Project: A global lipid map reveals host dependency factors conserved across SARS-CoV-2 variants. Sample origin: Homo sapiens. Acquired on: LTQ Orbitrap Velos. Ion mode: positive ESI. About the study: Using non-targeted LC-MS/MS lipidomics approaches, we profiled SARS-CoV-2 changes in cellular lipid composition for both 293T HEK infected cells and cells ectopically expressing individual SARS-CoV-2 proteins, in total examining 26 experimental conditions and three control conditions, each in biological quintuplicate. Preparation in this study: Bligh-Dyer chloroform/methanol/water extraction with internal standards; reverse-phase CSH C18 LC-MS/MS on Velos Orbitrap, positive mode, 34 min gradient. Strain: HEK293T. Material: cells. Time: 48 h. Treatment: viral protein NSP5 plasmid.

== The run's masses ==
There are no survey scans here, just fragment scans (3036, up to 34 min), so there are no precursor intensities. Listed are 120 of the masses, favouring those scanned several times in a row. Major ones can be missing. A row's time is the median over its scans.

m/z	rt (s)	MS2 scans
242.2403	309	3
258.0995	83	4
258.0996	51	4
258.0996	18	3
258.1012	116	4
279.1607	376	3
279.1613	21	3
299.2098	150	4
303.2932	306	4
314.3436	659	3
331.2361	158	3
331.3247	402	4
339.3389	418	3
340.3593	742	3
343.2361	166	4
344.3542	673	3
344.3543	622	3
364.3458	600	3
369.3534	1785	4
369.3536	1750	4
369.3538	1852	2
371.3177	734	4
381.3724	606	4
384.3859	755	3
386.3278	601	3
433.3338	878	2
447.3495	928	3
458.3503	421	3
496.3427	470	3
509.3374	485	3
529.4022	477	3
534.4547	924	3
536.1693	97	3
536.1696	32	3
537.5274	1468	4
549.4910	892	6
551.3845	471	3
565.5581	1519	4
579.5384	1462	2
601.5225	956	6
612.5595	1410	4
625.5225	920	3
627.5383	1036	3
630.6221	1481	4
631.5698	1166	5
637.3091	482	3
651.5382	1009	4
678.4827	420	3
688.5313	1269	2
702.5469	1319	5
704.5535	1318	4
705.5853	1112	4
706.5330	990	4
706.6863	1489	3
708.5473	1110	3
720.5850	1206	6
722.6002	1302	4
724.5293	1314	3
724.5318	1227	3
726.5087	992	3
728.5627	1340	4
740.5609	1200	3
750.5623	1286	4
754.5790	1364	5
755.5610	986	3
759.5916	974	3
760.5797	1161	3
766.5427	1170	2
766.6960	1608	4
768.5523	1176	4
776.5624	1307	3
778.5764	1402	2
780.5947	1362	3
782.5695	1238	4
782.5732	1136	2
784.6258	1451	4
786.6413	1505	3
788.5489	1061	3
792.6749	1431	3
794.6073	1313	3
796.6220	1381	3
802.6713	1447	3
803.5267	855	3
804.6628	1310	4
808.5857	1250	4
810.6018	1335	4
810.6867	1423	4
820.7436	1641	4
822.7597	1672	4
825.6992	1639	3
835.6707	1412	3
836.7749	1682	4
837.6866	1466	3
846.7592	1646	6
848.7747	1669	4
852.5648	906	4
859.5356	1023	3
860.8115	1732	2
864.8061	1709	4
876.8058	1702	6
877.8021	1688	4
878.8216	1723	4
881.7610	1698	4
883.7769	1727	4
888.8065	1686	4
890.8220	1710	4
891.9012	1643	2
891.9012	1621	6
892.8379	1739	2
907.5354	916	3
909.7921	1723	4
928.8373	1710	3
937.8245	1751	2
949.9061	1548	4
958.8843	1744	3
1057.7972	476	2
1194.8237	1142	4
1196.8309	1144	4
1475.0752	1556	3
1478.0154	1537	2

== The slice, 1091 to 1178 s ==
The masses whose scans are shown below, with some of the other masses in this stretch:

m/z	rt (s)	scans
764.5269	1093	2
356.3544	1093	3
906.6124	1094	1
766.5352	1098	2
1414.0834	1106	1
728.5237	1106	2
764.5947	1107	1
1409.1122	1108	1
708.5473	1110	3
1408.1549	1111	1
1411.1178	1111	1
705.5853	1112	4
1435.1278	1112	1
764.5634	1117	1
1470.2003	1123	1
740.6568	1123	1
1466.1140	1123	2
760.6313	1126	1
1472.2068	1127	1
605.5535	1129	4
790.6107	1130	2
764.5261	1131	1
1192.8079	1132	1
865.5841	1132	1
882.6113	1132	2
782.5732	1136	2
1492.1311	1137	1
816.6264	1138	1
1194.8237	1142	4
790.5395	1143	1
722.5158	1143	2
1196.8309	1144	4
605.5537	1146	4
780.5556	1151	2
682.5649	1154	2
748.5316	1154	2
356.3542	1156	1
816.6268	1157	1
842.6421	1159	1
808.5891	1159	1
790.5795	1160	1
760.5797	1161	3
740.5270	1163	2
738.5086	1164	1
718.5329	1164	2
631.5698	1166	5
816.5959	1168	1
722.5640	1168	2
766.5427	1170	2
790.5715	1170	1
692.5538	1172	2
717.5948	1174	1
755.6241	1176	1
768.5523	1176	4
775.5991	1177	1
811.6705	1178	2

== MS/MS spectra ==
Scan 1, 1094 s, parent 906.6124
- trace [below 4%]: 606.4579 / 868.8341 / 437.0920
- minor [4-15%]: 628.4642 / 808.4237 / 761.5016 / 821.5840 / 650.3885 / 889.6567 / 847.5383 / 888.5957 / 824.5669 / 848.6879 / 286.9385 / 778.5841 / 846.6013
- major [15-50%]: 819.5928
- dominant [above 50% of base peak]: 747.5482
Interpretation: Best ion formula, uncertain: C47H89NO13P+. A better scan would help confirm this.

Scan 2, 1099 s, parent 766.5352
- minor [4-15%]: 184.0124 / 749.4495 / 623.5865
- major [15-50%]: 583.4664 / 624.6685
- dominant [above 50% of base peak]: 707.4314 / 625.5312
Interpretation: Best ion formula, uncertain: C43H75NO8P+. The selected precursor is its M+2 isotope peak.

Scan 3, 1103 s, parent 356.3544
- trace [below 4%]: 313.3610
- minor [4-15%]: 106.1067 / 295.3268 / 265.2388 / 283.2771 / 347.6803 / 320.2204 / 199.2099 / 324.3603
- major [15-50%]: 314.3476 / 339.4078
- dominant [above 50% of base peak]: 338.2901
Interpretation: Best ion formula, uncertain: C22H46NO2+. Much of the strong signal is not assigned to this ion.

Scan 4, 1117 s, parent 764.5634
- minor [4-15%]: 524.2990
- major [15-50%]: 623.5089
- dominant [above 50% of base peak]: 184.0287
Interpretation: Best ion formula, uncertain: C44H79NO7P+. This ion alone may not settle the call. Estimated probability 0.51.

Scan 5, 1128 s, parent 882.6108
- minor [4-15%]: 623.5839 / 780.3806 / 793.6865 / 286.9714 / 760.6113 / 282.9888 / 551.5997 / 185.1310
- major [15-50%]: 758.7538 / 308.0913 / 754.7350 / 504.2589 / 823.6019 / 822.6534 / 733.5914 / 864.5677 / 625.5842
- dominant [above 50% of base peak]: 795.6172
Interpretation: Best ion formula, uncertain: C45H89NO13P+. This ion alone may not settle the call. Estimated probability 0.70.

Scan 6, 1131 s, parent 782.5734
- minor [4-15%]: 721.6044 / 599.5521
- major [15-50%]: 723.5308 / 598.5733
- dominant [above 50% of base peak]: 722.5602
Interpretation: Best ion formula, uncertain: C44H81NO8P+.

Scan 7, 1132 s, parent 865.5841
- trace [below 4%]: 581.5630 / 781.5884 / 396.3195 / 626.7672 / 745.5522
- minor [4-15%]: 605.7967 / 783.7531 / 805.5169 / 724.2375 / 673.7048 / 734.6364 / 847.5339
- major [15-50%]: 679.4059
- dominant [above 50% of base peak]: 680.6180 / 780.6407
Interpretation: Best ion formula, uncertain: C45H86O13P+. This ion alone may not settle the call. Much of the strong signal is not assigned to this ion.

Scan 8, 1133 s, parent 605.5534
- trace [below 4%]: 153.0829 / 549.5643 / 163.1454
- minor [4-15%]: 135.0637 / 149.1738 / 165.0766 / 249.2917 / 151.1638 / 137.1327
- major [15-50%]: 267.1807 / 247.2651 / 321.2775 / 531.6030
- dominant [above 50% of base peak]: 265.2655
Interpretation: Composition C39H73O4+; not identified further. A better scan would help confirm this. Much of the strong signal is not assigned to this ion.

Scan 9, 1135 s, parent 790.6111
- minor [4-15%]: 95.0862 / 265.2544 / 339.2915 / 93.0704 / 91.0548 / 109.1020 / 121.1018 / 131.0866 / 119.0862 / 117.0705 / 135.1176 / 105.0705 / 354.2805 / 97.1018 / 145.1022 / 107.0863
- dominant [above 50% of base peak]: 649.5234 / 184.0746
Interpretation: Small ions: 121.1018 C9H13+, 109.1020 C8H13+, 95.0862 C7H11+, 93.0704 C7H9+, 91.0548 C7H7+.

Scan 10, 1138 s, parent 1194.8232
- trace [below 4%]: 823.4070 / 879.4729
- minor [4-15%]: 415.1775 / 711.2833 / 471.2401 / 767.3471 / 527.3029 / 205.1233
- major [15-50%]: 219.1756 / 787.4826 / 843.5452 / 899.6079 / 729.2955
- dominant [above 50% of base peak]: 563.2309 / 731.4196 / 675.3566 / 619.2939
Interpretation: Best ion formula, uncertain: C73H112NO12+. Estimated probability 0.35.

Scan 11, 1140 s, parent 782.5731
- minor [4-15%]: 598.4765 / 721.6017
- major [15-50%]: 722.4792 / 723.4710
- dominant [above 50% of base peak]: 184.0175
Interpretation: Probably PC 36:4, C44H80NO8P, as [M+H]+. Estimated probability 0.79.

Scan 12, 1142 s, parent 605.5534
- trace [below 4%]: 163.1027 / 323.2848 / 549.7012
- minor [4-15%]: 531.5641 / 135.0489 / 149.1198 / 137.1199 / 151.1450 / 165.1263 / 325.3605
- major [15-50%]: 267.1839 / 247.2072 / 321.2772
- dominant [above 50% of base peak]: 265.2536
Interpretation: Peaks explained: 265.2536 C18H33O+, 247.2072 C17H27O+. Best ion formula, uncertain: C39H73O4+. Estimated probability 0.80.

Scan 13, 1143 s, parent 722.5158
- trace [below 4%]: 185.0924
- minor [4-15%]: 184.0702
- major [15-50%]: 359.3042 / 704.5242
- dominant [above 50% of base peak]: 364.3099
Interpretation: Best ion formula, uncertain: C41H73NO7P+. A better scan would help confirm this.

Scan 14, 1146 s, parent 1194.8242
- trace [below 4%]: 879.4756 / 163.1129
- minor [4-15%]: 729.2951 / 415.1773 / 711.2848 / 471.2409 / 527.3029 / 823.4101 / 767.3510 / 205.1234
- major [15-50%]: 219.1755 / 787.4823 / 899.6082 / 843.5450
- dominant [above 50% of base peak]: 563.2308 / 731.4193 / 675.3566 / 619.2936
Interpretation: Peaks explained: 899.6082 C56H83O9+, 843.5450 C52H75O9+, 787.4823 C48H67O9+, 731.4193 C44H59O9+, 675.3566 C40H51O9+, 219.1755 C15H23O+. Best ion formula, uncertain: C73H112NO12+. Estimated probability 0.35.

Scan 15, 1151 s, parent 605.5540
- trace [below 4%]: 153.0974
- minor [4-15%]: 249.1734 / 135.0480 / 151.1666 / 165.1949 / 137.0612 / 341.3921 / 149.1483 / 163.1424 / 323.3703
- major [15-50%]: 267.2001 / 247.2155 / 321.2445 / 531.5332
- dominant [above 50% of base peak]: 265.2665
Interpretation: Best ion formula, uncertain: C39H73O4+. A better scan would help confirm this. Much of the strong signal is not assigned to this ion.

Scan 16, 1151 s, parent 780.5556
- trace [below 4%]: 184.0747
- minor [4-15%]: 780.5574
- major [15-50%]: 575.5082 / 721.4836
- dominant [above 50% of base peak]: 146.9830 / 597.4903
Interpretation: Losses from the precursor: C3H9N to 721.4836. C42H80NNaO8P+; most likely C42H80NO8P as [M+Na]+. No structure assigned. Estimated probability 0.83. Likely class: Glycerophospholipids.

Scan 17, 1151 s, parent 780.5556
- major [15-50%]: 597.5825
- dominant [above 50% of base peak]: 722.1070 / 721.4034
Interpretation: Composition C42H80NNaO8P+; not identified further. A better scan would help confirm this. Much of the strong signal is not assigned to this ion.

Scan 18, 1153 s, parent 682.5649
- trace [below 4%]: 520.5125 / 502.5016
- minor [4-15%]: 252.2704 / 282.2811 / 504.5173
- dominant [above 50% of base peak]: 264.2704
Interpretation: Probably HexCer 34:1;O2, C40H77NO8, as [M+H-H2O]+. Estimated probability 0.81.

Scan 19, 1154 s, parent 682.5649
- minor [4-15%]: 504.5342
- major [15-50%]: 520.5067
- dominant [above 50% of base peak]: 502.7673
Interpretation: Reads as inorganic or metal-containing ion. A better scan would help confirm this. Estimated probability 0.78.

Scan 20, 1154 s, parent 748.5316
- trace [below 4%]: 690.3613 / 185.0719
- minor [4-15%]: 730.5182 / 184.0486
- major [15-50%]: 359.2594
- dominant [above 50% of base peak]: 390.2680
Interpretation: Best ion formula, uncertain: C43H75NO7P+. A better scan would help confirm this.

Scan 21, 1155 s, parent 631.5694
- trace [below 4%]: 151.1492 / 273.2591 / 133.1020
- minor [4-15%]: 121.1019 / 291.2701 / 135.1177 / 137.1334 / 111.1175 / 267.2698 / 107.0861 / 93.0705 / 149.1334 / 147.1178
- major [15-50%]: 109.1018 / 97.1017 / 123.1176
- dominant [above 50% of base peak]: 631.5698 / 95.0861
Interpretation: Assigned product ions: 109.1018 C8H13+, 97.1017 C7H13+, 95.0861 C7H11+. Composition C41H75O4+; not identified further. Estimated probability 0.99. Likely class: Glycerolipids.

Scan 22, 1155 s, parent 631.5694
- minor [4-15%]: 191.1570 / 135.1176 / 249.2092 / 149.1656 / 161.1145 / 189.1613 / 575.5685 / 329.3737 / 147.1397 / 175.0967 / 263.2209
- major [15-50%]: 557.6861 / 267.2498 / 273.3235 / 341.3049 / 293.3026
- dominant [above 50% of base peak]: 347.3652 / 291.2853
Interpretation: Assigned product ions: 175.0967 C8H15O4+, 147.1397 C8H19O2+, 135.1176 C10H15+. Best ion formula, uncertain: C41H75O4+. Much of the strong signal is not assigned to this ion.

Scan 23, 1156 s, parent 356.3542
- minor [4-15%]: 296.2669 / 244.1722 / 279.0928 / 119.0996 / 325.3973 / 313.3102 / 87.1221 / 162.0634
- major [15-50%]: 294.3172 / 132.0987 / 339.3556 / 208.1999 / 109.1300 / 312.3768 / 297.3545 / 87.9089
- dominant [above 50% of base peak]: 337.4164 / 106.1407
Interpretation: Best ion formula, uncertain: C22H46NO2+.

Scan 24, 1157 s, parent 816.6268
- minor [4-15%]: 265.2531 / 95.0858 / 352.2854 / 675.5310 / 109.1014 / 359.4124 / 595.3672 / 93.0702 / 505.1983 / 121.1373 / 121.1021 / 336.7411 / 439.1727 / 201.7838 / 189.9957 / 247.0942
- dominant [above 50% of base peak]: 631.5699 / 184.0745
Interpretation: Small ions: 109.1014 C8H13+, 95.0858 C7H11+, 93.0702 C7H9+.

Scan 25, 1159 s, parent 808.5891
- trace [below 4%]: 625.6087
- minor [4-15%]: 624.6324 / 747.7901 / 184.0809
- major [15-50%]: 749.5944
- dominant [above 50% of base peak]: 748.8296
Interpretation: Best ion formula, uncertain: C46H83NO8P+. Much of the strong signal is not assigned to this ion.

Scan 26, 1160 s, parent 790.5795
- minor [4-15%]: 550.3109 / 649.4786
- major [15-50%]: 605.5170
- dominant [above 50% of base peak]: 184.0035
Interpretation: Best ion formula, uncertain: C46H81NO7P+. A better scan would help confirm this. Estimated probability 0.83.

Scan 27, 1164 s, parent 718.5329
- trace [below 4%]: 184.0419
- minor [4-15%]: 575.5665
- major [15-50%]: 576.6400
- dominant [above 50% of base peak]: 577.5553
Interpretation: Best ion formula, uncertain: C39H75NO8P+. The selected precursor is its M+2 isotope peak.

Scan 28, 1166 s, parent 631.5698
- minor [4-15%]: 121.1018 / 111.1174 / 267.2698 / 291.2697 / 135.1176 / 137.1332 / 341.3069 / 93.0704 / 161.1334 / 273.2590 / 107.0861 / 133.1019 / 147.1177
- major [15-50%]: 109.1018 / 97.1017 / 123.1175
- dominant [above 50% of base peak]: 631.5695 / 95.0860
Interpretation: Peaks explained: 109.1018 C8H13+, 97.1017 C7H13+, 95.0860 C7H11+. C41H75O4+; most likely C41H76O5 as [M+H-H2O]+. No structure assigned. Estimated probability 0.89. Likely class: Glycerolipids.

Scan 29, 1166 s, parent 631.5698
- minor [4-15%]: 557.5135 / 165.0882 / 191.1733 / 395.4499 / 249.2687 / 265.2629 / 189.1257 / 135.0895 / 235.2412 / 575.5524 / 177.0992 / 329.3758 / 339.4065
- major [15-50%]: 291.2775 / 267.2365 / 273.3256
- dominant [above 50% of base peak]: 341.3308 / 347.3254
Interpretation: Best ion formula, uncertain: C41H75O4+. A better scan would help confirm this. Much of the strong signal is not assigned to this ion.

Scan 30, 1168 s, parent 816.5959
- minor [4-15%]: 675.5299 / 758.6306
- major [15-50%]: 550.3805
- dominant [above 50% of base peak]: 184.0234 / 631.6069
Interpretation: Best ion formula, uncertain: C48H83NO7P+. A better scan would help confirm this.

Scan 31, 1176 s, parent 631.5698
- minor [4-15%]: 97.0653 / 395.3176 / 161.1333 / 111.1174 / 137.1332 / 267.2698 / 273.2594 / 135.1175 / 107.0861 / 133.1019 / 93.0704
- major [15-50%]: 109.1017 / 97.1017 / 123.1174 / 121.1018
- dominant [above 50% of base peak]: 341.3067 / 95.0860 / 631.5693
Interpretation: C41H75O4+; most likely C41H76O5 as [M+H-H2O]+. No structure assigned. Estimated probability 0.91. Likely class: Glycerolipids.

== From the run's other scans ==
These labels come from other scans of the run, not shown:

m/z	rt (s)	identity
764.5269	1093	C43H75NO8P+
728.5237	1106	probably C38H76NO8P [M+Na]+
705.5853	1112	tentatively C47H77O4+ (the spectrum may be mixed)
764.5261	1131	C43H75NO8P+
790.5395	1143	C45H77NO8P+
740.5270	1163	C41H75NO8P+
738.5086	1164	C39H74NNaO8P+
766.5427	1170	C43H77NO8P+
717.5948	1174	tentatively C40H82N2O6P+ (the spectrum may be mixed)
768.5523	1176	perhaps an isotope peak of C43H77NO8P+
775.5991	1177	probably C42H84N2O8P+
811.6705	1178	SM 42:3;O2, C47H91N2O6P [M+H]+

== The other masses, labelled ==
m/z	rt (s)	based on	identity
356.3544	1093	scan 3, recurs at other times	tentatively C22H46NO2+ (the spectrum may be mixed) (perhaps background, or a peak's tail)
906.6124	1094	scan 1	tentatively C47H89NO13P+
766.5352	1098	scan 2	perhaps an isotope peak of C43H75NO8P+
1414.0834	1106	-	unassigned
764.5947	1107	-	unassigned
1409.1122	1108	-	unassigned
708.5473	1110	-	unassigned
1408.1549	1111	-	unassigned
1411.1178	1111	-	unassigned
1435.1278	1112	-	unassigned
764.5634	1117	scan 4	tentatively C44H79NO7P+
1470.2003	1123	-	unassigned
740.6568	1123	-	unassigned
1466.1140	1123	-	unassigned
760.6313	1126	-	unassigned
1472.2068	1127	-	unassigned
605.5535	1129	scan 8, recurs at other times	probably C39H73O4+ (the spectrum may be mixed) (perhaps background, or a peak's tail)
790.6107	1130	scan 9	unassigned
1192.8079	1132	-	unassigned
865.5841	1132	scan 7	tentatively C45H86O13P+ (the spectrum may be mixed)
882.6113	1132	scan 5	tentatively C45H89NO13P+
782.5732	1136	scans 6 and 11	likely PC 36:4, C44H80NO8P [M+H]+
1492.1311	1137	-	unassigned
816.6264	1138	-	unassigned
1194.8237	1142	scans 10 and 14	tentatively C73H112NO12+
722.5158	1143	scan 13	tentatively C41H73NO7P+
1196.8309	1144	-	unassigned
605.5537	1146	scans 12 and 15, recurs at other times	tentatively C39H73O4+ (perhaps background, or a peak's tail)
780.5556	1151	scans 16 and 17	probably C42H80NO8P [M+Na]+
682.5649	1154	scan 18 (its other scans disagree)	likely HexCer 34:1;O2, C40H77NO8 [M+H-H2O]+
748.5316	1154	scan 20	tentatively C43H75NO7P+
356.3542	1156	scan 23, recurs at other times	tentatively C22H46NO2+ (perhaps background, or a peak's tail)
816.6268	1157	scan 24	unassigned
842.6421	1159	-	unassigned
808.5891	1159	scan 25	tentatively C46H83NO8P+ (the spectrum may be mixed)
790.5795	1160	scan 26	tentatively C46H81NO7P+
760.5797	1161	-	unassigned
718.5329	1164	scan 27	perhaps an isotope peak of C39H75NO8P+
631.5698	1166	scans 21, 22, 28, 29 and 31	probably C41H76O5 [M+H-H2O]+
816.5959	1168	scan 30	tentatively C48H83NO7P+
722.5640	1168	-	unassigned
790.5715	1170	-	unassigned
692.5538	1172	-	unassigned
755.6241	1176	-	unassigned